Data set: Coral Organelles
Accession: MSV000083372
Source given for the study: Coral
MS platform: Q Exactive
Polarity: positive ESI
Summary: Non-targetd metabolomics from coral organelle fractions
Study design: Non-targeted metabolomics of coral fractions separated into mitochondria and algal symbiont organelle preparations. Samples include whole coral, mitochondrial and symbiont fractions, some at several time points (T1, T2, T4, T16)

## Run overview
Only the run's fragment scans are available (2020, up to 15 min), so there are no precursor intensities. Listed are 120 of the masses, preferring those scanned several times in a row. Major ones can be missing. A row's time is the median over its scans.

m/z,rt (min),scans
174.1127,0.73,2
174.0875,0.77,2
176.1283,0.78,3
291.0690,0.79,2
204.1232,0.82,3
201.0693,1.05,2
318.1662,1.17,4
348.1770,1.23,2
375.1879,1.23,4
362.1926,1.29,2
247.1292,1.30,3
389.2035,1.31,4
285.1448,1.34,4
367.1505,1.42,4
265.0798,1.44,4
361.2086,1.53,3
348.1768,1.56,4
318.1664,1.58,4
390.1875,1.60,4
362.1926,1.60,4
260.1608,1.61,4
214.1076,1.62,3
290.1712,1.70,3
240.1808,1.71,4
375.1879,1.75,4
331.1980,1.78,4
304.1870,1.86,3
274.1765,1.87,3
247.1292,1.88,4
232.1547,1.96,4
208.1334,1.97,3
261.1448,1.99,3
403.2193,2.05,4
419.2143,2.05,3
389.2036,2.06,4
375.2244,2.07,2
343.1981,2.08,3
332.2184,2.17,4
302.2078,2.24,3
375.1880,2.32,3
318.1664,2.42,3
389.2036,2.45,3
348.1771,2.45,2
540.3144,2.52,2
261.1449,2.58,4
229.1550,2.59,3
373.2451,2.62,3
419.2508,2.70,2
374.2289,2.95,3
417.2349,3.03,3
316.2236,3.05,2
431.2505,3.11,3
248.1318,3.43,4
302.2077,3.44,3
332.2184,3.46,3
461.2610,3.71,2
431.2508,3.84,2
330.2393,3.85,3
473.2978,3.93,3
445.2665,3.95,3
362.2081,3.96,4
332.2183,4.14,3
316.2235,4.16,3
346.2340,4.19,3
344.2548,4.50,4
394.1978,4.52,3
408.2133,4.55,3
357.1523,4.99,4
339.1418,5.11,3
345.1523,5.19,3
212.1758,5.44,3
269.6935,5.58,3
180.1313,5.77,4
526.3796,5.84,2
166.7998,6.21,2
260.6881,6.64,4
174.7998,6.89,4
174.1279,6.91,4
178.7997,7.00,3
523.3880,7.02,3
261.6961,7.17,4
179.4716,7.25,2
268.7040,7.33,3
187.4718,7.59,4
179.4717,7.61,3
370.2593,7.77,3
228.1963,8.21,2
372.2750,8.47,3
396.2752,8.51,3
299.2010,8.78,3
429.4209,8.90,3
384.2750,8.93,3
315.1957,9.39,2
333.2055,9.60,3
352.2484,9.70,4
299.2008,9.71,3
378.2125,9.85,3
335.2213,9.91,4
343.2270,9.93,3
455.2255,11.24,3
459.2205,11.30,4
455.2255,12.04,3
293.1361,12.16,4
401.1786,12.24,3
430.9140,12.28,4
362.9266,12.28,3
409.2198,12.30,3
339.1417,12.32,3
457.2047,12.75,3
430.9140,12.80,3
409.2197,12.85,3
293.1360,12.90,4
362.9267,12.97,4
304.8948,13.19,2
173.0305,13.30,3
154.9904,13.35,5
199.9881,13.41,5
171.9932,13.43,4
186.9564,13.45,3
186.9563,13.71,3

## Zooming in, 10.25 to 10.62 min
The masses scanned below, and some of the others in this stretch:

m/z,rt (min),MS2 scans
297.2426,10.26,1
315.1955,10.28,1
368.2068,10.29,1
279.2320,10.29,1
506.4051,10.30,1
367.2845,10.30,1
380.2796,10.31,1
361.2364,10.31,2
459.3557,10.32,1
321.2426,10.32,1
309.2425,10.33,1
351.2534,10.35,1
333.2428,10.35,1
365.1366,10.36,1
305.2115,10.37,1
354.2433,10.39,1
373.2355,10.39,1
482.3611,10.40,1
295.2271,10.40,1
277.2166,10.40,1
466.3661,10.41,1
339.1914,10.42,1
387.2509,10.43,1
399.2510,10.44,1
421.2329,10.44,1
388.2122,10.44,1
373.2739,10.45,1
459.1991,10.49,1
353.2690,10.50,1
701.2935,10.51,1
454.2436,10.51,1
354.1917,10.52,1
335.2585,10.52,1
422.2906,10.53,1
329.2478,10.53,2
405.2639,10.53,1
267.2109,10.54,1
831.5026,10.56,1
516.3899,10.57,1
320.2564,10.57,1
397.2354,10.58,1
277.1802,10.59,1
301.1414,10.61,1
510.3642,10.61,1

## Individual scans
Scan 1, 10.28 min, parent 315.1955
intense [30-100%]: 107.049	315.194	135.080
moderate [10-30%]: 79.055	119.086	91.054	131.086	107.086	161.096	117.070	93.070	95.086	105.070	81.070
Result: The ion is C20H27O3+. Estimated probability 1.00.
Assigned peaks: 315.194 C20H27O3+ (precursor) | 161.096 C11H13O+ | 135.080 C9H11O+ | 131.086 C10H11+ | 119.086 C9H11+ | 117.070 C9H9+ | 107.086 C8H11+ | 107.049 C7H7O+ | 105.070 C8H9+ | 95.086 C7H11+ | 93.070 C7H9+ | 91.054 C7H7+ | 81.070 C6H9+ | 79.055 C6H7+

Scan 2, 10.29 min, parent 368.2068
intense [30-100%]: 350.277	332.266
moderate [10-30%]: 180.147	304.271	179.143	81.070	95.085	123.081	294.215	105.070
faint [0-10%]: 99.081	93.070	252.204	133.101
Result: The ion is C19H30NO6+. A better scan would help confirm this. Some main peaks are unassigned, so the spectrum may be mixed.

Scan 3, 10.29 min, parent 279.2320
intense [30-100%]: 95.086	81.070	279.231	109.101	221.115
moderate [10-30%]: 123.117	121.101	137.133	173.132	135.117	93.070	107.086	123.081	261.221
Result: C18H30O2, seen as [M+H]+: FA 18:3. Compound class: fatty acid.
Assigned peaks: 279.231 C18H31O2+ (precursor) | 261.221 C18H29O+ | 137.133 C10H17+ | 135.117 C10H15+ | 123.117 C9H15+ | 123.081 C8H11O+ | 121.101 C9H13+ | 109.101 C8H13+ | 107.086 C8H11+ | 95.086 C7H11+ | 93.070 C7H9+ | 81.070 C6H9+

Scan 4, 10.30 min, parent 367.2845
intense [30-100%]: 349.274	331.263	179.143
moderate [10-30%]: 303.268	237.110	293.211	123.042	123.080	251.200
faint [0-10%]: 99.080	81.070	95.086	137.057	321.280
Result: Ion C22H39O4+, likely [M+H]+ of C22H38O4; structure open. Estimated probability 0.90.
Assigned peaks: 349.274 C22H37O3+ | 331.263 C22H35O2+ | 321.280 C21H37O2+ | 303.268 C21H35O+ | 293.211 C18H29O3+ | 251.200 C16H27O2+ | 179.143 C12H19O+ | 123.080 C8H11O+ | 99.080 C6H11O+ | 95.086 C7H11+ | 81.070 C6H9+

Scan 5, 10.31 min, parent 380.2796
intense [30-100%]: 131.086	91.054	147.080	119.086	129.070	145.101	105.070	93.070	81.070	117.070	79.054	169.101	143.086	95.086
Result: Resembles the [M+NH4]+ spectrum of 14-(hydroxymethyl)-5,9-dimethyltetracyclo[11.2.1.0,.0,]hexadecane-5-carbaldehyde (CC1(C=O)CCCC2(C)C1CCC13CC(CO)C(CCC12)C3, m/z 322.2741); the precursor differs by +C2H2O2. That gives C22H34O4 ([M+NH4]+). The scaffold is a hypothesis.
Assigned peaks: 169.101 C13H13+ | 147.080 C10H11O+ | 145.101 C11H13+ | 143.086 C11H11+ | 131.086 C10H11+ | 129.070 C10H9+ | 119.086 C9H11+ | 117.070 C9H9+ | 105.070 C8H9+ | 95.086 C7H11+ | 93.070 C7H9+ | 91.054 C7H7+ | 81.070 C6H9+ | 79.054 C6H7+

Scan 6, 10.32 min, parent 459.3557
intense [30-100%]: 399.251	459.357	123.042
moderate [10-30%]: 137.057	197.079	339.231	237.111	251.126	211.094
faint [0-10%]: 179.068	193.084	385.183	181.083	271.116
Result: Ion formula probably C26H48N2NaO3+. This ion alone may not settle the call.

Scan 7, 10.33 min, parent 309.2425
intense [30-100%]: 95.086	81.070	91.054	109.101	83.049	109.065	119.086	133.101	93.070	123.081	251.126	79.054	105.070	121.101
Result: Tentatively the lipid MG 16:2 (C19H34O4, [M+H-H2O]+). Estimated probability 0.55.
Assigned peaks: 133.101 C10H13+ | 123.081 C8H11O+ | 121.101 C9H13+ | 119.086 C9H11+ | 109.101 C8H13+ | 109.065 C7H9O+ | 105.070 C8H9+ | 95.086 C7H11+ | 93.070 C7H9+ | 91.054 C7H7+ | 83.049 C5H7O+ | 81.070 C6H9+ | 79.054 C6H7+

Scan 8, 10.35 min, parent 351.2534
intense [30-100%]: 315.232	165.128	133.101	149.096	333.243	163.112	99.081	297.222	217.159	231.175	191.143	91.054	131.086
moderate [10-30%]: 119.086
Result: The ion is C21H35O4+. Estimated probability 1.00.
Assigned peaks: 333.243 C21H33O3+ | 315.232 C21H31O2+ | 297.222 C21H29O+ | 231.175 C16H23O+ | 217.159 C15H21O+ | 191.143 C13H19O+ | 165.128 C11H17O+ | 163.112 C11H15O+ | 149.096 C10H13O+ | 133.101 C10H13+ | 131.086 C10H11+ | 119.086 C9H11+ | 99.081 C6H11O+ | 91.054 C7H7+

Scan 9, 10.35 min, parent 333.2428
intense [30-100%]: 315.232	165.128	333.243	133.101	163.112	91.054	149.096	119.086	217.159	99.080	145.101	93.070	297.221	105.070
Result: The ion is C21H33O3+. Estimated probability 1.00.
Assigned peaks: 333.243 C21H33O3+ (precursor) | 315.232 C21H31O2+ | 297.221 C21H29O+ | 217.159 C15H21O+ | 165.128 C11H17O+ | 163.112 C11H15O+ | 149.096 C10H13O+ | 145.101 C11H13+ | 133.101 C10H13+ | 119.086 C9H11+ | 105.070 C8H9+ | 99.080 C6H11O+ | 93.070 C7H9+ | 91.054 C7H7+

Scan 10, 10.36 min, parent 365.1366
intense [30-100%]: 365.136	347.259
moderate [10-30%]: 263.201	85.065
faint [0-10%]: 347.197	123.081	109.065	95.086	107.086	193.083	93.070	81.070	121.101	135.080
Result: Ion formula probably C20H22NaO5+. A better scan would help confirm this.

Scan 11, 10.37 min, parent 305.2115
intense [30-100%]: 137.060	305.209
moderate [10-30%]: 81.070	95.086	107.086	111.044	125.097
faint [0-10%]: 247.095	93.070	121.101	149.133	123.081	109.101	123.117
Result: The ion is C19H29O3+. Estimated probability 0.98.
Assigned peaks: 305.209 C19H29O3+ (precursor) | 149.133 C11H17+ | 137.060 C8H9O2+ | 125.097 C8H13O+ | 123.117 C9H15+ | 123.081 C8H11O+ | 121.101 C9H13+ | 111.044 C6H7O2+ | 109.101 C8H13+ | 107.086 C8H11+ | 95.086 C7H11+ | 93.070 C7H9+ | 81.070 C6H9+

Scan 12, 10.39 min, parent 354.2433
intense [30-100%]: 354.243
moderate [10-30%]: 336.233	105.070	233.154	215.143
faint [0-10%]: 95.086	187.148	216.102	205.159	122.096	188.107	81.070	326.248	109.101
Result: Ion formula probably C23H32NO2+. Estimated probability 0.79.
Assigned peaks: 354.243 C23H32NO2+ (precursor) | 336.233 C23H30NO+ | 326.248 C22H32NO+ | 233.154 C15H21O2+ | 216.102 C13H14NO2+ | 215.143 C15H19O+ | 205.159 C14H21O+ | 188.107 C12H14NO+ | 187.148 C14H19+ | 122.096 C8H12N+ | 109.101 C8H13+ | 105.070 C8H9+ | 95.086 C7H11+ | 81.070 C6H9+

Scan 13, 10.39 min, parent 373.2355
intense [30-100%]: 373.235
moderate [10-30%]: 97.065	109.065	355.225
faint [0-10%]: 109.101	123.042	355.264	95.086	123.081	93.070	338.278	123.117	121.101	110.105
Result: Ion formula probably C21H34NaO4+. Estimated probability 0.80.
Assigned peaks: 373.235 C21H34NaO4+ (precursor) | 355.225 C21H32NaO3+ | 123.117 C9H15+ | 123.081 C8H11O+ | 123.042 C5H8NaO2+ | 121.101 C9H13+ | 109.101 C8H13+ | 109.065 C7H9O+ | 97.065 C6H9O+ | 95.086 C7H11+ | 93.070 C7H9+
Chance of each structure for C21H34O4 [M+Na]+: 5-trans U-44069, CCCCCC(O)C=CC1C2COC(C2)C1CC=CCCCC(=O)O: 0.19 | CCCCCC(O)C=CC1CCC(=O)C1CC=CCCCC(=O)OC: 0.05 | none of these: 0.76

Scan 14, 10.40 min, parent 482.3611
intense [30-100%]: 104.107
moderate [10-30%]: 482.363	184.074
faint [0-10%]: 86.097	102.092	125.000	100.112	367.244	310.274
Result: Probably LPC O-16:0, C24H52NO6P, as [M+H]+. Estimated probability 0.82.
Assigned peaks: 482.363 C24H53NO6P+ (precursor) | 184.074 C5H15NO4P+ | 125.000 C2H6O4P+ | 104.107 C5H14NO+ | 102.092 C5H12NO+ | 100.112 C6H14N+ | 86.097 C5H12N+

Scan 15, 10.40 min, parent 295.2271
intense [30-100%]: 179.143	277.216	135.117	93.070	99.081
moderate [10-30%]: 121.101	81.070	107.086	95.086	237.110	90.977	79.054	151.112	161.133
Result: Ion C18H31O3+, likely [M+H]+ of C18H30O3; structure open. Estimated probability 0.91.
Assigned peaks: 277.216 C18H29O2+ | 179.143 C12H19O+ | 161.133 C12H17+ | 151.112 C10H15O+ | 135.117 C10H15+ | 121.101 C9H13+ | 107.086 C8H11+ | 99.081 C6H11O+ | 95.086 C7H11+ | 93.070 C7H9+ | 81.070 C6H9+ | 79.054 C6H7+

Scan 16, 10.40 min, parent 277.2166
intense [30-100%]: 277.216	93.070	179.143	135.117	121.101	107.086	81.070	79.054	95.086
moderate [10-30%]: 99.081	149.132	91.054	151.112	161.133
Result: Elutes with scan 15, and the two masses fit one molecule, C18H30O3, as [M+H]+ there and [M+H-H2O]+ here. The ion is then C18H29O2+.
Assigned peaks: 277.216 C18H29O2+ (precursor) | 179.143 C12H19O+ | 161.133 C12H17+ | 151.112 C10H15O+ | 149.132 C11H17+ | 135.117 C10H15+ | 121.101 C9H13+ | 107.086 C8H11+ | 99.081 C6H11O+ | 95.086 C7H11+ | 93.070 C7H9+ | 91.054 C7H7+ | 81.070 C6H9+ | 79.054 C6H7+

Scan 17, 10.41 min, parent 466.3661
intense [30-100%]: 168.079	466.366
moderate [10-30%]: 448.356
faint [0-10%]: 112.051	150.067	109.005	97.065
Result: Ion formula probably C24H53NO5P+. Estimated probability 0.73.
Assigned peaks: 466.366 C24H53NO5P+ (precursor) | 448.356 C24H51NO4P+ | 168.079 C5H15NO3P+

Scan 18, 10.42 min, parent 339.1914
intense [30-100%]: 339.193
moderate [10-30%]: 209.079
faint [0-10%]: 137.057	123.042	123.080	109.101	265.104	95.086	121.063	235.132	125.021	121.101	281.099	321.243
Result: Elutes with scan 15, and the two masses fit one molecule, C18H30O3, as [M+H]+ there and [M+2Na-H]+ here. Going by this scan only: Ion formula probably C20H28NaO3+. Estimated probability 0.69.
Assigned peaks: 339.193 C20H28NaO3+ (precursor) | 235.132 C12H20NaO3+ | 137.057 C6H10NaO2+ | 125.021 C4H6NaO3+ | 123.080 C8H11O+ | 123.042 C5H8NaO2+ | 121.101 C9H13+ | 121.063 C6H10NaO+ | 109.101 C8H13+ | 95.086 C7H11+

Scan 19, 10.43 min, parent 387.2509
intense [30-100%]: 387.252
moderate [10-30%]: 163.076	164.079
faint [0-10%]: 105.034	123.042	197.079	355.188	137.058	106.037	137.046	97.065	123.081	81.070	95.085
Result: The ion is C22H36NaO4+. This ion alone may not settle the call. Estimated probability 0.94.
Assigned peaks: 387.252 C22H36NaO4+ (precursor) | 197.079 C8H14NaO4+ | 163.076 C10H11O2+ | 137.058 C6H10NaO2+ | 123.081 C8H11O+ | 123.042 C5H8NaO2+ | 105.034 C7H5O+ | 97.065 C6H9O+ | 95.085 C7H11+ | 81.070 C6H9+

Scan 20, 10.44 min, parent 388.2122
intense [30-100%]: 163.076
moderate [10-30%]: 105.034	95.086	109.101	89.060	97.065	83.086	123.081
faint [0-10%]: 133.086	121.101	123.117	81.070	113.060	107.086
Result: The ion is C22H30NO5+. Estimated probability 0.98.
Assigned peaks: 163.076 C10H11O2+ | 123.117 C9H15+ | 123.081 C8H11O+ | 121.101 C9H13+ | 113.060 C6H9O2+ | 109.101 C8H13+ | 107.086 C8H11+ | 105.034 C7H5O+ | 97.065 C6H9O+ | 95.086 C7H11+ | 83.086 C6H11+ | 81.070 C6H9+

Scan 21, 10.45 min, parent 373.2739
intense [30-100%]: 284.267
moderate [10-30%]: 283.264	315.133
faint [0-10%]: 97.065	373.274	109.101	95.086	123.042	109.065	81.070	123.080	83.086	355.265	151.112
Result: Ion formula probably C24H37O3+. The call may need more than this one scan.

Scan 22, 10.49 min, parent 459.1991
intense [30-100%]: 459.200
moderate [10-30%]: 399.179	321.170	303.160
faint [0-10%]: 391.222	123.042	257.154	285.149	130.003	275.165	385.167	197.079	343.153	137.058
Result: Ion C23H32NaO8+, likely [M+Na]+ of C23H32O8; structure open. This ion alone may not settle the call. Estimated probability 0.88.
Assigned peaks: 459.200 C23H32NaO8+ (precursor) | 399.179 C21H28NaO6+ | 343.153 C20H23O5+ | 321.170 C18H25O5+ | 303.160 C18H23O4+ | 285.149 C18H21O3+ | 275.165 C17H23O3+ | 257.154 C17H21O2+ | 197.079 C8H14NaO4+ | 137.058 C6H10NaO2+ | 123.042 C5H8NaO2+

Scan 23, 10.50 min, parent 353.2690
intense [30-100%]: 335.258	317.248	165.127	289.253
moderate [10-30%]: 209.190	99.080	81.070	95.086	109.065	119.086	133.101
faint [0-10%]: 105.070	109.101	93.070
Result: Ion C21H37O4+, likely [M+H]+ of C21H36O4; structure open. Estimated probability 0.90.
Assigned peaks: 335.258 C21H35O3+ | 317.248 C21H33O2+ | 289.253 C20H33O+ | 209.190 C14H25O+ | 165.127 C11H17O+ | 133.101 C10H13+ | 119.086 C9H11+ | 109.101 C8H13+ | 109.065 C7H9O+ | 105.070 C8H9+ | 99.080 C6H11O+ | 95.086 C7H11+ | 93.070 C7H9+ | 81.070 C6H9+

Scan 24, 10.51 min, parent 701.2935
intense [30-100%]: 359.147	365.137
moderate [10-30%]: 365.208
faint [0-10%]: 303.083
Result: Ranked ion formulas (unconfirmed): C38H44F3O9+ 0.81. Top candidate: [M+H]+ of C38H43F3O9. If C38H44F3O9+: assigned ions: 365.208 C25H27F2+, 365.137 C20H20F3O3+, 359.147 C18H22F3O4+.

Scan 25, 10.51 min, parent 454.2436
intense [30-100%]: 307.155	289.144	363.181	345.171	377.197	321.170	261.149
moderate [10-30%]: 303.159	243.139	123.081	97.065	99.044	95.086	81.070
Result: Comes out with scan 22, and together they fit one molecule, C23H32O8, as [M+Na]+ there and [M+NH4]+ here. The ion is then C23H36NO8+.
Assigned peaks: 377.197 C21H29O6+ | 363.181 C20H27O6+ | 321.170 C18H25O5+ | 307.155 C17H23O5+ | 303.159 C18H23O4+ | 289.144 C17H21O4+ | 261.149 C16H21O3+ | 243.139 C16H19O2+ | 123.081 C8H11O+ | 99.044 C5H7O2+ | 97.065 C6H9O+ | 95.086 C7H11+ | 81.070 C6H9+

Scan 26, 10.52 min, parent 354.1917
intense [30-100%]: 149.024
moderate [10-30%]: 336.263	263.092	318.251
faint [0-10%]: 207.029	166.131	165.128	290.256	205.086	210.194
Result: Tentatively Butylphthalyl butylglycolate, CCCCOC(=O)COC(=O)c1ccccc1C(=O)OCCCC or a related isomer (C18H24O6, [M+NH4]+). Estimated probability 0.59. Class: Benzene and substituted derivatives.
Assigned peaks: 165.128 C11H17O+ | 149.024 C8H5O3+

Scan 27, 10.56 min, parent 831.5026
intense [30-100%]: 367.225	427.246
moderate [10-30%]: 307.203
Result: The ion is C48H72NaO10+. A better scan would help confirm this. Estimated probability 0.97.
Assigned peaks: 427.246 C24H36NaO5+ | 367.225 C22H32NaO3+ | 307.203 C20H28NaO+
Chance of each structure for C24H36O5 [2M+Na]+: CC(=O)OC1CC(C)=CC(=O)CC(C)C=CC2(C)CCC(C(C)(C)OC(C)=O)C12: 0.07 | Diacetoxy Asperdiol, C=C(C)C1CCC(C)=CCCC2(C)OC2CCC(COC(C)=O)=CC1OC(C)=O: 0.03 | none of these: 0.90

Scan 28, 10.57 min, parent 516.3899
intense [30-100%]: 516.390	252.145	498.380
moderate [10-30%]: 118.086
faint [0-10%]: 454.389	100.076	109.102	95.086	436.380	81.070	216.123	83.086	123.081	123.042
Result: Tentatively LDGCC 18:1, CCCCCCCCC=CCCCCCCCC(=O)OCC(O)COC(OCC[N+](C)(C)C)C(=O)[O-] or a related isomer (C28H53NO7, [M+H]+). Estimated probability 0.69.
Assigned peaks: 516.390 C28H54NO7+ (precursor) | 498.380 C28H52NO6+ | 454.389 C27H52NO4+ | 436.380 C27H50NO3+ | 252.145 C10H22NO6+ | 118.086 C5H12NO2+ | 109.102 C8H13+ | 100.076 C5H10NO+ | 95.086 C7H11+
Chance of each structure for C28H53NO7 [M+H]+: LDGCC 18:1, CCCCCCCCC=CCCCCCCCC(=O)OCC(O)COC(OCC[N+](C)(C)C)C(=O)[O-]: 0.28 | none of these: 0.72

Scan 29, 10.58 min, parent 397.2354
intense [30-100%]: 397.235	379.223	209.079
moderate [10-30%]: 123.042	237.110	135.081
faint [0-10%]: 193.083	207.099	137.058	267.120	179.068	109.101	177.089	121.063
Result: Low-mass fragments fit 135.081 C9H11O+, 109.101 C8H13+.

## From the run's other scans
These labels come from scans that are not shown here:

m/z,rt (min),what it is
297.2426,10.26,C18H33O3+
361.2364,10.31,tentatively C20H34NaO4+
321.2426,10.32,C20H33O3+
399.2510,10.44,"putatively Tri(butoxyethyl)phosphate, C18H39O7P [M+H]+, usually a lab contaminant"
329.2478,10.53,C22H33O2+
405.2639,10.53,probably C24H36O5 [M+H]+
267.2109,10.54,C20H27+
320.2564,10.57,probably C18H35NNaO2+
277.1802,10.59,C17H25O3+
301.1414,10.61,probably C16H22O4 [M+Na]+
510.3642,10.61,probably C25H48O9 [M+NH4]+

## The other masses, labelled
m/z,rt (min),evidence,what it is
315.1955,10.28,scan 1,C20H27O3+
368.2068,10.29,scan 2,probably C19H30NO6+ (the spectrum may be mixed)
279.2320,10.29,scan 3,"putatively FA 18:3, C18H30O2 [M+H]+"
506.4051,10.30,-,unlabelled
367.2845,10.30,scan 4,probably C22H38O4 [M+H]+
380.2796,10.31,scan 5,probably C22H34O4 [M+NH4]+
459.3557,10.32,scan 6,tentatively C26H48N2NaO3+
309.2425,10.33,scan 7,"tentatively MG 16:2, C19H34O4 [M+H-H2O]+"
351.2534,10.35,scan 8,C21H35O4+
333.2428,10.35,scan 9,C21H33O3+
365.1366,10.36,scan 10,tentatively C20H22NaO5+
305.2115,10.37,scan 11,C19H29O3+
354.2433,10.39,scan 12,tentatively C23H32NO2+
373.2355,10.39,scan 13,tentatively C21H34NaO4+
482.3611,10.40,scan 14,"likely LPC O-16:0, C24H52NO6P [M+H]+"
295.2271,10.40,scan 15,probably C18H30O3 [M+H]+
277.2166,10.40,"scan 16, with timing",probably [M+H-H2O]+ of the molecule that gives 295.2271 (C18H30O3)
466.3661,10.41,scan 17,tentatively C24H53NO5P+
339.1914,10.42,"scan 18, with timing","tentatively C20H28NaO3+, though it may just be [M+2Na-H]+ of the molecule that gives 295.2271 (C18H30O3)"
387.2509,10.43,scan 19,probably C22H36NaO4+
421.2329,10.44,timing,"probably [M+Na]+ of the molecule that gives 399.2510 (putatively Tri(butoxyethyl)phosphate), usually a lab contaminant"
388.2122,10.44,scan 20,C22H30NO5+
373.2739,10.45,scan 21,tentatively C24H37O3+
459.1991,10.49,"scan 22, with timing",probably [M+Na]+ of the molecule that gives 454.2436 (C23H32O8)
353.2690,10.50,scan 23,probably C21H36O4 [M+H]+
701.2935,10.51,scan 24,unlabelled
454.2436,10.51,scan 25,probably C23H32O8 [M+NH4]+
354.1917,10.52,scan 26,"tentatively Butylphthalyl butylglycolate or an isomer, C18H24O6 [M+NH4]+, usually a lab contaminant"
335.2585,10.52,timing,probably [M+H-H2O]+ of the molecule that gives 353.2690 (C21H36O4)
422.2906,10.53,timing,probably [M+NH4]+ of the molecule that gives 405.2639 (C24H36O5)
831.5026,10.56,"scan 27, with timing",probably [2M+Na]+ of the molecule that gives 405.2639 (C24H36O5)
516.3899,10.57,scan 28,"tentatively LDGCC 18:1 or an isomer, C28H53NO7 [M+H]+"
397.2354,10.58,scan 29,unlabelled

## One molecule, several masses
- At 10.40 min, 2 masses probably come from one molecule, C18H30O3: 295.2271 [M+H]+ and 277.2166 [M+H-H2O]+.
- At 10.44 min, 2 masses probably come from one molecule, putatively Tri(butoxyethyl)phosphate (C18H39O7P), usually a lab contaminant: 399.2510 [M+H]+ and 421.2329 [M+Na]+.
- At 10.50 min, 2 masses probably come from one molecule, C21H36O4: 353.2690 [M+H]+ and 335.2585 [M+H-H2O]+.
- At 10.51 min, 2 masses probably come from one molecule, C23H32O8: 454.2436 [M+NH4]+ and 459.1991 [M+Na]+.
- At 10.53 min, 3 masses probably come from one molecule, C24H36O5: 405.2639 [M+H]+, 422.2906 [M+NH4]+ and 831.5026 [2M+Na]+.